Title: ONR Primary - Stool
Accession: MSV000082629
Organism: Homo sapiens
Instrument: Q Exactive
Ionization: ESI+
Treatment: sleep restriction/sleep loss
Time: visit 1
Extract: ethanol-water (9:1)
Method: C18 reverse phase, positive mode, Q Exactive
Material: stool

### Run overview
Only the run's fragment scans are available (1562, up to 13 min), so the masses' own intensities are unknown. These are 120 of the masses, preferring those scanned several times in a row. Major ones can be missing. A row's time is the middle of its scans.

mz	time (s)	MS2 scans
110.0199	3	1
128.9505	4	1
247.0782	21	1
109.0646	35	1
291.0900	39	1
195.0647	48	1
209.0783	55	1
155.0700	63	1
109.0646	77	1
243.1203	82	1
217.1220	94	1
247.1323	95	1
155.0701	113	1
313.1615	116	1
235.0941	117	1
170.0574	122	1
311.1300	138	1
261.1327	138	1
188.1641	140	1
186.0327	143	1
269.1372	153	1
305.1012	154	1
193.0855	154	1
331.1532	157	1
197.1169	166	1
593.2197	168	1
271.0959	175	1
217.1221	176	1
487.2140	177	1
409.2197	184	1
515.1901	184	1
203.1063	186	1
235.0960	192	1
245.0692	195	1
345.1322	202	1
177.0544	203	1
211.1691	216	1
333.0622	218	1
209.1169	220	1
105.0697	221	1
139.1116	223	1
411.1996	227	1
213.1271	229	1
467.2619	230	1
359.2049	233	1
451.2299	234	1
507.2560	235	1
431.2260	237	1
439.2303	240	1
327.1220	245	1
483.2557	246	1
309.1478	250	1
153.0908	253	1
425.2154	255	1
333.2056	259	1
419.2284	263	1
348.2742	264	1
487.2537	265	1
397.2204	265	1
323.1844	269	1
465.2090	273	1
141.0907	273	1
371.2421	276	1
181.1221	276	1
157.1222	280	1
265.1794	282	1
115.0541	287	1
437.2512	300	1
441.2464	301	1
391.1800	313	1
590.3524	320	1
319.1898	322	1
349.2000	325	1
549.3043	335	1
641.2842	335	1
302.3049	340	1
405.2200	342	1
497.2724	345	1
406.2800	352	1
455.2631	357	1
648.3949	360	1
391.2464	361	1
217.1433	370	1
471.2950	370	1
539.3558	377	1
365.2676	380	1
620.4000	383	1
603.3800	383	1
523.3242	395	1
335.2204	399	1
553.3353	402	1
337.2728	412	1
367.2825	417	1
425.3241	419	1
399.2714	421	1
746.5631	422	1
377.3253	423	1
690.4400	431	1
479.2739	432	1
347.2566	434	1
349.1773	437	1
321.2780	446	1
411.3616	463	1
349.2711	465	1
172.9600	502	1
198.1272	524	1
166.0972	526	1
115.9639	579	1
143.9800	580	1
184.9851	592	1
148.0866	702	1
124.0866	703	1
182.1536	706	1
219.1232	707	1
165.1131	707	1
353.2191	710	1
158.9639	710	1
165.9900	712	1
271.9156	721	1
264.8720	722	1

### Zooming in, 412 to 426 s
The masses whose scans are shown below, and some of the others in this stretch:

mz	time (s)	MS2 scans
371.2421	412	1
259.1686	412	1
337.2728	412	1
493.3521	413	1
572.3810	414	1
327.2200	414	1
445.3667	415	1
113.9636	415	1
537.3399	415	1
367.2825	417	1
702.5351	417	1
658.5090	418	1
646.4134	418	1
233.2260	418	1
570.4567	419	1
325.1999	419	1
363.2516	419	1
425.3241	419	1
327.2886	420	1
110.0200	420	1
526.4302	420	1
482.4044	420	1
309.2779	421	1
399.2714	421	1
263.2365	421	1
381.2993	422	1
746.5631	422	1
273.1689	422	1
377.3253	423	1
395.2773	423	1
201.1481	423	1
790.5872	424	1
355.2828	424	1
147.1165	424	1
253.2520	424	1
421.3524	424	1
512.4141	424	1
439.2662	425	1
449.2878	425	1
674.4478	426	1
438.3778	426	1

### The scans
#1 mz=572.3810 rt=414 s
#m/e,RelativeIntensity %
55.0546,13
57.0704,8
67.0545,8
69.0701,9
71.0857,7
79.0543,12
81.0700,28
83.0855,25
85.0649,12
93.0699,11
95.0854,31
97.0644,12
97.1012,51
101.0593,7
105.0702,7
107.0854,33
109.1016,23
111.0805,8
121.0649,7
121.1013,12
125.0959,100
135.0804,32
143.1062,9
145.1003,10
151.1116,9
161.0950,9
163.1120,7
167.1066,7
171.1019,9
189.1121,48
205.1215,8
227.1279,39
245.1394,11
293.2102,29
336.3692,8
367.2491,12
Low-mass fragments fit 171.1019 C9H15O3+, 167.1066 C10H15O2+, 163.1120 C11H15O+, 151.1116 C10H15O+, 143.1062 C8H15O2+, 121.0649 C8H9O+, 111.0805 C7H11O+, 109.1016 C8H13+, 107.0854 C8H11+, 105.0702 C8H9+, 101.0593 C5H9O2+, 97.1012 C7H13+, 97.0644 C6H9O+, 95.0854 C7H11+, 93.0699 C7H9+, 85.0649 C5H9O+, 83.0855 C6H11+, 81.0700 C6H9+, 79.0543 C6H7+, 71.0857 C5H11+, 69.0701 C5H9+, 67.0545 C5H7+, 57.0704 C4H9+, 55.0546 C4H7+. Formula: undetermined. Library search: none.

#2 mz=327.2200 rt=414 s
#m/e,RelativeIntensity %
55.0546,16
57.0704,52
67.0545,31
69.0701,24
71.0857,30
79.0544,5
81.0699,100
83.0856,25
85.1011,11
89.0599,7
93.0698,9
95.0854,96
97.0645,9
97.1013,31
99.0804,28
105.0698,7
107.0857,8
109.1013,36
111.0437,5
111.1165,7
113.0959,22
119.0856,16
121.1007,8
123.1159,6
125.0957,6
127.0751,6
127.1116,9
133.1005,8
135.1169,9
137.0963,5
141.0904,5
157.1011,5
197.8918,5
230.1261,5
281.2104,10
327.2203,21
Low-mass fragments fit 137.0963 C9H13O+, 135.1169 C10H15+, 127.1116 C8H15O+, 127.0751 C7H11O2+, 119.0856 C9H11+, 113.0959 C7H13O+, 111.1165 C8H15+, 109.1013 C8H13+, 107.0857 C8H11+, 105.0698 C8H9+, 99.0804 C6H11O+, 97.1013 C7H13+, 97.0645 C6H9O+, 95.0854 C7H11+, 93.0698 C7H9+, 89.0599 C4H9O2+, 85.1011 C6H13+, 83.0856 C6H11+, 81.0699 C6H9+, 79.0544 C6H7+, 71.0857 C5H11+, 69.0701 C5H9+, 67.0545 C5H7+, 57.0704 C4H9+, 55.0546 C4H7+. Formula: undetermined. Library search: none.

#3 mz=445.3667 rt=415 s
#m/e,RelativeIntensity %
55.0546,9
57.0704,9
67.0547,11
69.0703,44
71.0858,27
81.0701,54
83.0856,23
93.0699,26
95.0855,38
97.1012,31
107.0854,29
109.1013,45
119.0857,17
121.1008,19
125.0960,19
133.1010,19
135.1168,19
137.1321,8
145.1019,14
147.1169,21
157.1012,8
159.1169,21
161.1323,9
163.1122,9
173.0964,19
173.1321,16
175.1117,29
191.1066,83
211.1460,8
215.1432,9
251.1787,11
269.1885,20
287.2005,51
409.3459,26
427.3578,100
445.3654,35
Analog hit: Ergosterol peroxide | CC(C)C(C)C=CC(C)C1CCC2C1(C)CCC1C23C=CC2(CC(O)CCC12C)OO3 | [M+H]+ | delta +16.0313 | +CH4. That gives C29H48O3 ([M+H]+). Treat the relationship as a lead only.
Assigned peaks: m/z 55.0546 C4H7+ | m/z 57.0704 C4H9+ | m/z 67.0547 C5H7+ | m/z 69.0703 C5H9+ | m/z 71.0858 C5H11+ | m/z 81.0701 C6H9+ | m/z 83.0856 C6H11+ | m/z 93.0699 C7H9+ | m/z 95.0855 C7H11+ | m/z 97.1012 C7H13+ | m/z 107.0854 C8H11+ | m/z 109.1013 C8H13+ | m/z 119.0857 C9H11+ | m/z 133.1010 C10H13+ | m/z 135.1168 C10H15+ | m/z 137.1321 C10H17+ | m/z 145.1019 C11H13+ | m/z 147.1169 C11H15+ | m/z 157.1012 C12H13+ | m/z 159.1169 C12H15+ | m/z 161.1323 C12H17+ | m/z 173.0964 C12H13O+ | m/z 173.1321 C13H17+ | m/z 175.1117 C12H15O+ | m/z 191.1066 C12H15O2+ | m/z 215.1432 C15H19O+ | m/z 409.3459 C29H45O+ loss of 2 H2O | m/z 427.3578 C29H47O2+ loss of H2O | m/z 445.3654 C29H49O3+ precursor

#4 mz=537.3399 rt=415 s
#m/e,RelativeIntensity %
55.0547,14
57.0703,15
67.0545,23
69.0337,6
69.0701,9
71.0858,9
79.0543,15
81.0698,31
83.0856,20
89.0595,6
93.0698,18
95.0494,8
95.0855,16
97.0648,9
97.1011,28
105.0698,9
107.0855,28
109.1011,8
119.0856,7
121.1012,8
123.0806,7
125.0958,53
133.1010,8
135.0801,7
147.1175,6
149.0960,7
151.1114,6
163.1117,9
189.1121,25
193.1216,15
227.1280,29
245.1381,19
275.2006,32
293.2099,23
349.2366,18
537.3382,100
Low-mass fragments fit 163.1117 C11H15O+, 151.1114 C10H15O+, 149.0960 C10H13O+, 133.1010 C10H13+, 119.0856 C9H11+, 109.1011 C8H13+, 107.0855 C8H11+, 105.0698 C8H9+, 97.1011 C7H13+, 97.0648 C6H9O+, 95.0855 C7H11+, 95.0494 C6H7O+, 93.0698 C7H9+, 89.0595 C4H9O2+, 83.0856 C6H11+, 81.0698 C6H9+, 79.0543 C6H7+, 71.0858 C5H11+, 69.0701 C5H9+, 69.0337 C4H5O+, 67.0545 C5H7+, 57.0703 C4H9+, 55.0547 C4H7+. Tentative formulas, best first: C30H49O8+, score 0.24. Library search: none. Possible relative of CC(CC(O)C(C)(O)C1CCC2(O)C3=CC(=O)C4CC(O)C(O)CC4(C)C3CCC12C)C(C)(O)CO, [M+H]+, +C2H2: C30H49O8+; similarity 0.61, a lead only.

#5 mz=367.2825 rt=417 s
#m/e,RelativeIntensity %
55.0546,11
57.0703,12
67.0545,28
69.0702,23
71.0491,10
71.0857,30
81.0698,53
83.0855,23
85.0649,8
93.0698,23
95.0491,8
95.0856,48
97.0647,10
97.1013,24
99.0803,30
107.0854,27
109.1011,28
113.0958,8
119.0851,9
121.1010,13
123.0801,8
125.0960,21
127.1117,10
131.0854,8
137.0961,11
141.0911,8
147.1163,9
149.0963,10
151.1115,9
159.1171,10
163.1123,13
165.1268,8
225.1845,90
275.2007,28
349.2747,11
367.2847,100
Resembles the [M+H-H2O]+ spectrum of FA 18:2;O (m/z 279.2319); the precursor differs by +C4H8O2. That gives C22H39O4+. Treat the relationship as a lead only.
Assigned peaks: m/z 55.0546 C4H7+ | m/z 57.0703 C4H9+ | m/z 67.0545 C5H7+ | m/z 69.0702 C5H9+ | m/z 71.0857 C5H11+ | m/z 81.0698 C6H9+ | m/z 83.0855 C6H11+ | m/z 85.0649 C5H9O+ | m/z 93.0698 C7H9+ | m/z 95.0856 C7H11+ | m/z 97.0647 C6H9O+ | m/z 97.1013 C7H13+ | m/z 99.0803 C6H11O+ | m/z 107.0854 C8H11+ | m/z 109.1011 C8H13+ | m/z 113.0958 C7H13O+ | m/z 119.0851 C9H11+ | m/z 131.0854 C10H11+ | m/z 147.1163 C11H15+ | m/z 149.0963 C10H13O+ | m/z 159.1171 C12H15+ | m/z 163.1123 C11H15O+ | m/z 165.1268 C11H17O+ | m/z 225.1845 C14H25O2+ | m/z 367.2847 C22H39O4+ precursor

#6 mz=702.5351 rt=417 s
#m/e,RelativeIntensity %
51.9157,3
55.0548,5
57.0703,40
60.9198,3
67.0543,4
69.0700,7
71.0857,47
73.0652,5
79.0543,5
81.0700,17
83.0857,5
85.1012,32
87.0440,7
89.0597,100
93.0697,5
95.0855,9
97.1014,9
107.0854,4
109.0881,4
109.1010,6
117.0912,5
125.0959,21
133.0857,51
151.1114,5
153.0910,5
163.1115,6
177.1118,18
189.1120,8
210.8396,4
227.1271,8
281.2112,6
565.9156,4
C35H76NO12+; most likely C35H72O12 as [M+NH4]+. No structure assigned. (p = 0.91). Likely class: Organooxygen compounds.
Assigned peaks: m/z 55.0548 C4H7+ | m/z 57.0703 C4H9+ | m/z 67.0543 C5H7+ | m/z 69.0700 C5H9+ | m/z 71.0857 C5H11+ | m/z 73.0652 C4H9O+ | m/z 79.0543 C6H7+ | m/z 81.0700 C6H9+ | m/z 83.0857 C6H11+ | m/z 85.1012 C6H13+ | m/z 87.0440 C4H7O2+ | m/z 89.0597 C4H9O2+ | m/z 93.0697 C7H9+ | m/z 95.0855 C7H11+ | m/z 97.1014 C7H13+ | m/z 107.0854 C8H11+ | m/z 109.1010 C8H13+ | m/z 117.0912 C6H13O2+ | m/z 133.0857 C6H13O3+ | m/z 151.1114 C10H15O+ | m/z 153.0910 C9H13O2+ | m/z 163.1115 C11H15O+ | m/z 177.1118 C8H17O4+ | m/z 189.1120 C9H17O4+ | m/z 227.1271 C12H19O4+ | m/z 281.2112 C17H29O3+

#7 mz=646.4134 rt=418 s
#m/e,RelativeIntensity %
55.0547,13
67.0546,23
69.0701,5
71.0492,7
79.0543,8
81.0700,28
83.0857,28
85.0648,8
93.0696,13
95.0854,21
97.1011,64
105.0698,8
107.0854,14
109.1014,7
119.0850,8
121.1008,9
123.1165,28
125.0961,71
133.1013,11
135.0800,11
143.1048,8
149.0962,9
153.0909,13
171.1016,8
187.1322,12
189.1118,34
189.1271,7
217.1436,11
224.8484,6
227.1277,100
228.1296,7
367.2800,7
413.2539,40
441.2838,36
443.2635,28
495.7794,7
Low-mass fragments fit 171.1016 C9H15O3+, 153.0909 C9H13O2+, 149.0962 C10H13O+, 133.1013 C10H13+, 123.1165 C9H15+, 119.0850 C9H11+, 109.1014 C8H13+, 107.0854 C8H11+, 105.0698 C8H9+, 97.1011 C7H13+, 95.0854 C7H11+, 93.0696 C7H9+, 85.0648 C5H9O+, 83.0857 C6H11+, 81.0700 C6H9+, 79.0543 C6H7+, 71.0492 C4H7O+, 69.0701 C5H9+, 67.0546 C5H7+, 55.0547 C4H7+. Tentative formulas, best first: C33H60NO11+, score 0.21. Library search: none.

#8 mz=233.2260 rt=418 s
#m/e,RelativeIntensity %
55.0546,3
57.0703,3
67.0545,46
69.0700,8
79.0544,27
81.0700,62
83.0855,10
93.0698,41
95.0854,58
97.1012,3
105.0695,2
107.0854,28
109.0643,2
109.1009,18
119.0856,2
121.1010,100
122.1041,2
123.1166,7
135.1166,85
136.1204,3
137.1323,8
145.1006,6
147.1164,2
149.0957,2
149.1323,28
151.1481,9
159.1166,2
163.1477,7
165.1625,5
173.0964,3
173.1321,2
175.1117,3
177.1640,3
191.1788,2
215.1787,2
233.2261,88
Ion formula C17H29+; adduct and structure open. (p = 1.00).
Assigned peaks: m/z 67.0545 C5H7+ | m/z 69.0700 C5H9+ | m/z 79.0544 C6H7+ | m/z 81.0700 C6H9+ | m/z 83.0855 C6H11+ | m/z 93.0698 C7H9+ | m/z 95.0854 C7H11+ | m/z 107.0854 C8H11+ | m/z 109.1009 C8H13+ | m/z 123.1166 C9H15+ | m/z 135.1166 C10H15+ loss of C7H14 | m/z 137.1323 C10H17+ loss of C7H12 | m/z 149.1323 C11H17+ loss of C6H12 | m/z 151.1481 C11H19+ loss of C6H10 | m/z 163.1477 C12H19+ loss of C5H10 | m/z 233.2261 C17H29+ precursor

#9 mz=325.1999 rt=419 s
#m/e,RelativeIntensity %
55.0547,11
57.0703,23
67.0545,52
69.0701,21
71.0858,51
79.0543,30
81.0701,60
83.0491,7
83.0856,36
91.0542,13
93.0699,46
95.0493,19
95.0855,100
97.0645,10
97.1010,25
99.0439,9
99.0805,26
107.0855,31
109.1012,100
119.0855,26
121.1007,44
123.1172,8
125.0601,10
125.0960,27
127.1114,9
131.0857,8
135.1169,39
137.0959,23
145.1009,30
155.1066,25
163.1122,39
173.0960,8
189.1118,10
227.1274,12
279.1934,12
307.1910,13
Tentative composition C18H29O5+. (p = 0.85).
Assigned peaks: m/z 55.0547 C4H7+ | m/z 57.0703 C4H9+ | m/z 67.0545 C5H7+ | m/z 69.0701 C5H9+ | m/z 71.0858 C5H11+ | m/z 79.0543 C6H7+ | m/z 81.0701 C6H9+ | m/z 83.0491 C5H7O+ | m/z 83.0856 C6H11+ | m/z 91.0542 C7H7+ | m/z 93.0699 C7H9+ | m/z 95.0493 C6H7O+ | m/z 95.0855 C7H11+ | m/z 97.0645 C6H9O+ | m/z 97.1010 C7H13+ | m/z 99.0439 C5H7O2+ | m/z 99.0805 C6H11O+ | m/z 107.0855 C8H11+ | m/z 109.1012 C8H13+ | m/z 119.0855 C9H11+ | m/z 123.1172 C9H15+ | m/z 125.0601 C7H9O2+ | m/z 127.1114 C8H15O+ | m/z 131.0857 C10H11+ | m/z 135.1169 C10H15+ | m/z 137.0959 C9H13O+ | m/z 145.1009 C11H13+ | m/z 155.1066 C9H15O2+ | m/z 163.1122 C11H15O+ | m/z 173.0960 C12H13O+ | m/z 189.1118 C9H17O4+ | m/z 227.1274 C12H19O4+ loss of C6H10O | m/z 307.1910 C18H27O4+ loss of H2O

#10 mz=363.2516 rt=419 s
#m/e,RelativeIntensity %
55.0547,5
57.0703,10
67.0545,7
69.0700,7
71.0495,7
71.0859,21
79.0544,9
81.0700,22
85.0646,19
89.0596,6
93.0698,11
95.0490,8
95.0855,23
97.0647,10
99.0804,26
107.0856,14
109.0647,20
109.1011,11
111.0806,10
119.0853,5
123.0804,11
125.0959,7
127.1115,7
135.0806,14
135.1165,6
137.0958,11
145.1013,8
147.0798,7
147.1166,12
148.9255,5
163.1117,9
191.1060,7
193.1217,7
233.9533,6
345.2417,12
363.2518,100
Ion formula C22H35O4+; adduct and structure open. (p = 0.96).
Assigned peaks: m/z 55.0547 C4H7+ | m/z 57.0703 C4H9+ | m/z 67.0545 C5H7+ | m/z 69.0700 C5H9+ | m/z 71.0495 C4H7O+ | m/z 71.0859 C5H11+ | m/z 79.0544 C6H7+ | m/z 81.0700 C6H9+ | m/z 85.0646 C5H9O+ | m/z 93.0698 C7H9+ | m/z 95.0490 C6H7O+ | m/z 95.0855 C7H11+ | m/z 97.0647 C6H9O+ | m/z 99.0804 C6H11O+ | m/z 107.0856 C8H11+ | m/z 109.0647 C7H9O+ | m/z 109.1011 C8H13+ | m/z 111.0806 C7H11O+ | m/z 119.0853 C9H11+ | m/z 127.1115 C8H15O+ | m/z 135.1165 C10H15+ | m/z 137.0958 C9H13O+ | m/z 145.1013 C11H13+ | m/z 147.0798 C10H11O+ | m/z 147.1166 C11H15+ | m/z 163.1117 C11H15O+ | m/z 191.1060 C12H15O2+ | m/z 193.1217 C12H17O2+ | m/z 345.2417 C22H33O3+ loss of H2O | m/z 363.2518 C22H35O4+ precursor

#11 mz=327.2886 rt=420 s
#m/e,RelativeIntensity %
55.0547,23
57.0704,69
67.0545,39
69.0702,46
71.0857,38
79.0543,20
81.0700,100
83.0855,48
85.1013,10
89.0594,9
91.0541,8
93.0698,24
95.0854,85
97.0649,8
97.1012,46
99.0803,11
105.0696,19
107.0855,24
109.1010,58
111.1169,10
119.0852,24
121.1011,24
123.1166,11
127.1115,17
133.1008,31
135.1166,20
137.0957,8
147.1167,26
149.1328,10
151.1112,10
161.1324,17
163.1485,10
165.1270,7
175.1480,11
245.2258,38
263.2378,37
C20H39O3+; most likely C20H38O3 as [M+H]+. No structure assigned. (p = 0.75).
Possible structures for C20H38O3 [M+H]+ (probability): 0.14 ethyl 8-(3-octyloxiran-2-yl)octanoate, CCCCCCCCC1OC1CCCCCCCC(=O)OCC | 0.86 something else
Assigned peaks: m/z 55.0547 C4H7+ | m/z 57.0704 C4H9+ | m/z 67.0545 C5H7+ | m/z 69.0702 C5H9+ | m/z 71.0857 C5H11+ | m/z 79.0543 C6H7+ | m/z 81.0700 C6H9+ | m/z 83.0855 C6H11+ | m/z 85.1013 C6H13+ | m/z 91.0541 C7H7+ | m/z 93.0698 C7H9+ | m/z 95.0854 C7H11+ | m/z 97.0649 C6H9O+ | m/z 97.1012 C7H13+ | m/z 99.0803 C6H11O+ | m/z 105.0696 C8H9+ | m/z 107.0855 C8H11+ | m/z 109.1010 C8H13+ | m/z 111.1169 C8H15+ | m/z 119.0852 C9H11+ | m/z 123.1166 C9H15+ | m/z 127.1115 C8H15O+ | m/z 133.1008 C10H13+ | m/z 135.1166 C10H15+ | m/z 137.0957 C9H13O+ | m/z 147.1167 C11H15+ | m/z 149.1328 C11H17+ | m/z 151.1112 C10H15O+ | m/z 161.1324 C12H17+ | m/z 163.1485 C12H19+ | m/z 165.1270 C11H17O+ | m/z 175.1480 C13H19+ | m/z 245.2258 C18H29+

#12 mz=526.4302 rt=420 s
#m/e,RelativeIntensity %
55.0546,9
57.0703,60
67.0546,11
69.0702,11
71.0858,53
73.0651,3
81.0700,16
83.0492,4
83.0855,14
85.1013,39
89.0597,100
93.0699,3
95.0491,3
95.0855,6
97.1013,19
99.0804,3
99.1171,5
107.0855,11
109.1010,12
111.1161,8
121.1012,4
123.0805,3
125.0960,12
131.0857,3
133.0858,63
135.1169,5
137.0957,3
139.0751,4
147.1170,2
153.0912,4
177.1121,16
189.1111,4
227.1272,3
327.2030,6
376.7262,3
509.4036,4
C27H60NO8+; most likely C27H56O8 as [M+NH4]+. No structure assigned. (p = 0.95). Likely class: Organooxygen compounds.
Assigned peaks: m/z 55.0546 C4H7+ | m/z 57.0703 C4H9+ | m/z 67.0546 C5H7+ | m/z 69.0702 C5H9+ | m/z 71.0858 C5H11+ | m/z 81.0700 C6H9+ | m/z 83.0855 C6H11+ | m/z 85.1013 C6H13+ | m/z 95.0855 C7H11+ | m/z 97.1013 C7H13+ | m/z 99.1171 C7H15+ | m/z 107.0855 C8H11+ | m/z 109.1010 C8H13+ | m/z 111.1161 C8H15+ | m/z 135.1169 C10H15+ | m/z 139.0751 C8H11O2+ | m/z 153.0912 C9H13O2+

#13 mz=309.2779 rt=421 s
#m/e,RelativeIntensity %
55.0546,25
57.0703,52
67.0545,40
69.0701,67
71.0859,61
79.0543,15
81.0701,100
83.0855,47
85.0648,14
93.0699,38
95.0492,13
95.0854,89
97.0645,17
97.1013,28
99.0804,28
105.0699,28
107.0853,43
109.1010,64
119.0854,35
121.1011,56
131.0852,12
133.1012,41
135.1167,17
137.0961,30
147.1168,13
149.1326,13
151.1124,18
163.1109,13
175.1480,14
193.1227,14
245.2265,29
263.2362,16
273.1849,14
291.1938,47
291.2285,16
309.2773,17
Elutes with scan 11, and the two masses fit one molecule, C20H38O3, as [M+H]+ there and [M+H-H2O]+ here. That would make the ion C20H37O2+.
Assigned peaks: m/z 55.0546 C4H7+ | m/z 57.0703 C4H9+ | m/z 67.0545 C5H7+ | m/z 69.0701 C5H9+ | m/z 71.0859 C5H11+ | m/z 79.0543 C6H7+ | m/z 81.0701 C6H9+ | m/z 83.0855 C6H11+ | m/z 85.0648 C5H9O+ | m/z 93.0699 C7H9+ | m/z 95.0492 C6H7O+ | m/z 95.0854 C7H11+ | m/z 97.0645 C6H9O+ | m/z 97.1013 C7H13+ | m/z 99.0804 C6H11O+ | m/z 105.0699 C8H9+ | m/z 107.0853 C8H11+ | m/z 109.1010 C8H13+ | m/z 119.0854 C9H11+ | m/z 131.0852 C10H11+ | m/z 133.1012 C10H13+ | m/z 135.1167 C10H15+ | m/z 137.0961 C9H13O+ | m/z 147.1168 C11H15+ | m/z 149.1326 C11H17+ | m/z 151.1124 C10H15O+ | m/z 163.1109 C11H15O+ | m/z 245.2265 C18H29+ | m/z 263.2362 C18H31O+ loss of C2H6O | m/z 309.2773 C20H37O2+ precursor

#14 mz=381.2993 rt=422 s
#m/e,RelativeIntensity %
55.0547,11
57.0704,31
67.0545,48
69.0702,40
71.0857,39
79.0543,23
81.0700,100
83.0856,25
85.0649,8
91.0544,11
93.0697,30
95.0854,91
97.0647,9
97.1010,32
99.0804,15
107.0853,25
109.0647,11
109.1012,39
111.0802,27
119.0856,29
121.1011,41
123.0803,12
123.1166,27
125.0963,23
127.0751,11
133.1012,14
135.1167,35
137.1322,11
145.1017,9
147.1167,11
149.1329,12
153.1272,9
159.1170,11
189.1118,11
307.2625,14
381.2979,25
Tentative composition C23H41O4+.
Assigned peaks: m/z 55.0547 C4H7+ | m/z 57.0704 C4H9+ | m/z 67.0545 C5H7+ | m/z 69.0702 C5H9+ | m/z 71.0857 C5H11+ | m/z 79.0543 C6H7+ | m/z 81.0700 C6H9+ | m/z 83.0856 C6H11+ | m/z 85.0649 C5H9O+ | m/z 91.0544 C7H7+ | m/z 93.0697 C7H9+ | m/z 95.0854 C7H11+ | m/z 97.0647 C6H9O+ | m/z 97.1010 C7H13+ | m/z 99.0804 C6H11O+ | m/z 107.0853 C8H11+ | m/z 109.0647 C7H9O+ | m/z 109.1012 C8H13+ | m/z 111.0802 C7H11O+ | m/z 119.0856 C9H11+ | m/z 123.1166 C9H15+ | m/z 127.0751 C7H11O2+ | m/z 133.1012 C10H13+ | m/z 135.1167 C10H15+ | m/z 137.1322 C10H17+ | m/z 145.1017 C11H13+ | m/z 147.1167 C11H15+ | m/z 149.1329 C11H17+ | m/z 153.1272 C10H17O+ | m/z 159.1170 C12H15+ | m/z 189.1118 C9H17O4+ | m/z 307.2625 C20H35O2+ loss of C3H6O2 | m/z 381.2979 C23H41O4+ precursor

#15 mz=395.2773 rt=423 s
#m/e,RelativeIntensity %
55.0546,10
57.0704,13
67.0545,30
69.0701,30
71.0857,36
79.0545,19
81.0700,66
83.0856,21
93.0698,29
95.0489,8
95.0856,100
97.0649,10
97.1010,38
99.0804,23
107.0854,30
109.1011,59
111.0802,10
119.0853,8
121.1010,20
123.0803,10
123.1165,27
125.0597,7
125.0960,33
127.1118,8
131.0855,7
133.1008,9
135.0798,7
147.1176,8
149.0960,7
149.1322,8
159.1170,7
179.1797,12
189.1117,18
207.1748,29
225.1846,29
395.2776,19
Tentative composition C21H40NaO5+. This ion alone may not settle the call. (p = 0.64).
Assigned peaks: m/z 55.0546 C4H7+ | m/z 57.0704 C4H9+ | m/z 67.0545 C5H7+ | m/z 69.0701 C5H9+ | m/z 71.0857 C5H11+ | m/z 79.0545 C6H7+ | m/z 81.0700 C6H9+ | m/z 83.0856 C6H11+ | m/z 93.0698 C7H9+ | m/z 95.0489 C6H7O+ | m/z 95.0856 C7H11+ | m/z 97.0649 C6H9O+ | m/z 97.1010 C7H13+ | m/z 99.0804 C6H11O+ | m/z 107.0854 C8H11+ | m/z 109.1011 C8H13+ | m/z 111.0802 C7H11O+ | m/z 119.0853 C9H11+ | m/z 123.1165 C9H15+ | m/z 125.0597 C7H9O2+ | m/z 127.1118 C8H15O+ | m/z 131.0855 C10H11+ | m/z 133.1008 C10H13+ | m/z 147.1176 C11H15+ | m/z 149.0960 C10H13O+ | m/z 149.1322 C11H17+ | m/z 159.1170 C12H15+ | m/z 179.1797 C13H23+ | m/z 189.1117 C9H17O4+ | m/z 207.1748 C14H23O+ | m/z 225.1846 C14H25O2+ | m/z 395.2776 C21H40NaO5+ precursor

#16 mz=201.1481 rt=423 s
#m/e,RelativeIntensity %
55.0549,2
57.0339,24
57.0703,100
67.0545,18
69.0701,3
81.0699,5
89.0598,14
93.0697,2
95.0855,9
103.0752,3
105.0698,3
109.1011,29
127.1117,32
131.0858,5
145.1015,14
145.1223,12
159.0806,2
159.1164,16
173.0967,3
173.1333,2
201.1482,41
Ion formula C11H21O3+; adduct and structure open. (p = 1.00).
Assigned peaks: m/z 57.0339 C3H5O+ | m/z 57.0703 C4H9+ | m/z 67.0545 C5H7+ | m/z 81.0699 C6H9+ | m/z 95.0855 C7H11+ | m/z 109.1011 C8H13+ loss of C3H8O3 | m/z 127.1117 C8H15O+ loss of C3H6O2 | m/z 131.0858 C10H11+ | m/z 145.1223 C8H17O2+ loss of C3H4O | m/z 201.1482 C11H21O3+ precursor

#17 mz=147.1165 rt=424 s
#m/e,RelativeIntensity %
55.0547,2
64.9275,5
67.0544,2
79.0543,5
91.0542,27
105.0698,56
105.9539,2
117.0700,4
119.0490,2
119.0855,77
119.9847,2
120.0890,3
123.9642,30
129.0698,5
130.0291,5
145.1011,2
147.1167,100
Ion formula C11H15+; adduct and structure open. Possibly formed in the source. (p = 1.00).
Assigned peaks: m/z 79.0543 C6H7+ loss of C5H8 | m/z 91.0542 C7H7+ loss of C4H8 | m/z 105.0698 C8H9+ loss of C3H6 | m/z 117.0700 C9H9+ loss of C2H6 | m/z 119.0855 C9H11+ loss of C2H4 | m/z 147.1167 C11H15+ precursor

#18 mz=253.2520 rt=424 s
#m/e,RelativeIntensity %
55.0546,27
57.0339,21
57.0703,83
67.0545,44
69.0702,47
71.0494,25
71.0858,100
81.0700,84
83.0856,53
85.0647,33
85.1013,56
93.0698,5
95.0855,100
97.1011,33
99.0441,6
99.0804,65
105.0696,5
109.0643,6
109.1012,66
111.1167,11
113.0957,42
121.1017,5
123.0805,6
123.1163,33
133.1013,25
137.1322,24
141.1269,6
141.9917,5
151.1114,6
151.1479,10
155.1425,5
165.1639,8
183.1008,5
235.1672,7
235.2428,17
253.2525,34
Ion formula C17H33O+; adduct and structure open. (p = 0.98).
Assigned peaks: m/z 55.0546 C4H7+ | m/z 57.0339 C3H5O+ | m/z 57.0703 C4H9+ | m/z 67.0545 C5H7+ | m/z 69.0702 C5H9+ | m/z 71.0494 C4H7O+ | m/z 71.0858 C5H11+ | m/z 81.0700 C6H9+ | m/z 83.0856 C6H11+ | m/z 85.0647 C5H9O+ | m/z 85.1013 C6H13+ | m/z 93.0698 C7H9+ | m/z 95.0855 C7H11+ | m/z 97.1011 C7H13+ | m/z 99.0804 C6H11O+ | m/z 109.1012 C8H13+ | m/z 111.1167 C8H15+ | m/z 113.0957 C7H13O+ | m/z 123.1163 C9H15+ | m/z 137.1322 C10H17+ | m/z 141.1269 C9H17O+ | m/z 151.1479 C11H19+ | m/z 155.1425 C10H19O+ loss of C7H14 | m/z 165.1639 C12H21+ loss of C5H12O | m/z 235.2428 C17H31+ loss of H2O | m/z 253.2525 C17H33O+ precursor

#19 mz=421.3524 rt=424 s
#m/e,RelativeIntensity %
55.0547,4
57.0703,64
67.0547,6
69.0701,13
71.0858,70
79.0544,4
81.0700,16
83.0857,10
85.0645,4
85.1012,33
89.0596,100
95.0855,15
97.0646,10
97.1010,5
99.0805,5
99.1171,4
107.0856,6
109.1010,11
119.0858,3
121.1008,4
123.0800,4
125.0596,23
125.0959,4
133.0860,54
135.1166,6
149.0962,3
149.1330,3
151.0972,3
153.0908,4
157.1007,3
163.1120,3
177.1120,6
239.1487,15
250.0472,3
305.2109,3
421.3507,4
C23H49O6+; most likely C23H48O6 as [M+H]+. No structure assigned. (p = 0.95). Likely class: Organooxygen compounds.
Assigned peaks: m/z 55.0547 C4H7+ | m/z 57.0703 C4H9+ | m/z 67.0547 C5H7+ | m/z 69.0701 C5H9+ | m/z 71.0858 C5H11+ | m/z 81.0700 C6H9+ | m/z 83.0857 C6H11+ | m/z 85.0645 C5H9O+ | m/z 85.1012 C6H13+ | m/z 95.0855 C7H11+ | m/z 97.0646 C6H9O+ | m/z 97.1010 C7H13+ | m/z 99.0805 C6H11O+ | m/z 107.0856 C8H11+ | m/z 109.1010 C8H13+ | m/z 125.0596 C7H9O2+ | m/z 135.1166 C10H15+ | m/z 239.1487 C10H23O6+ | m/z 421.3507 C23H49O6+ precursor

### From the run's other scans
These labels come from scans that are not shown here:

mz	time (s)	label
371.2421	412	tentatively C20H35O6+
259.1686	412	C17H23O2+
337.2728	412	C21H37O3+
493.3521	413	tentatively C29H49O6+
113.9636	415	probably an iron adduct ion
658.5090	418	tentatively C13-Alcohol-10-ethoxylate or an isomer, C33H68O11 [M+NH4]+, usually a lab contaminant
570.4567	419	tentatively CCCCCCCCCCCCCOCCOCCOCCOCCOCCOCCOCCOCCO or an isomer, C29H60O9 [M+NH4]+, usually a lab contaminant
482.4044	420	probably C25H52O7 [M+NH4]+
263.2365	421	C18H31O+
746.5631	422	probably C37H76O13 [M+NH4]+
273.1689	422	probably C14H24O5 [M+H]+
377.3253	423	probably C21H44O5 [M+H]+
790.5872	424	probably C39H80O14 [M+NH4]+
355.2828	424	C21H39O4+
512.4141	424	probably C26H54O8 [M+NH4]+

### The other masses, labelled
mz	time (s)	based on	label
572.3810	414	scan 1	unassigned
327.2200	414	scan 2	unassigned
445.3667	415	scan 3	probably C29H48O3 [M+H]+
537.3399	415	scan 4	unassigned
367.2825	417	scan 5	C22H39O4+
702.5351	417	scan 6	probably C35H72O12 [M+NH4]+
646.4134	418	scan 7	unassigned
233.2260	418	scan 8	C17H29+
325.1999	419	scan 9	tentatively C18H29O5+
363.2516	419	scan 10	C22H35O4+
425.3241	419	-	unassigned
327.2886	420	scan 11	probably C20H38O3 [M+H]+
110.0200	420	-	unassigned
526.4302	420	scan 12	probably C27H56O8 [M+NH4]+
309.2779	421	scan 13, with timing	probably [M+H-H2O]+ of the molecule that gives 327.2886 (C20H38O3)
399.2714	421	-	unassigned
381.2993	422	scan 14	tentatively C23H41O4+
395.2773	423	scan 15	tentatively C21H40NaO5+
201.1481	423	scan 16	C11H21O3+
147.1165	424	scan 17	C11H15+
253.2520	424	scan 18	C17H33O+
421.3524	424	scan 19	probably C23H48O6 [M+H]+
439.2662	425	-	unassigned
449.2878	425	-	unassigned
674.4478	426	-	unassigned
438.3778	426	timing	probably [M+NH4]+ of the molecule that gives 421.3524 (C23H48O6)

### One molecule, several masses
- At 420 s, 2 masses probably come from one molecule, C20H38O3: 327.2886 [M+H]+ and 309.2779 [M+H-H2O]+.
- At 424 s, 2 masses probably come from one molecule, C23H48O6: 421.3524 [M+H]+ and 438.3778 [M+NH4]+.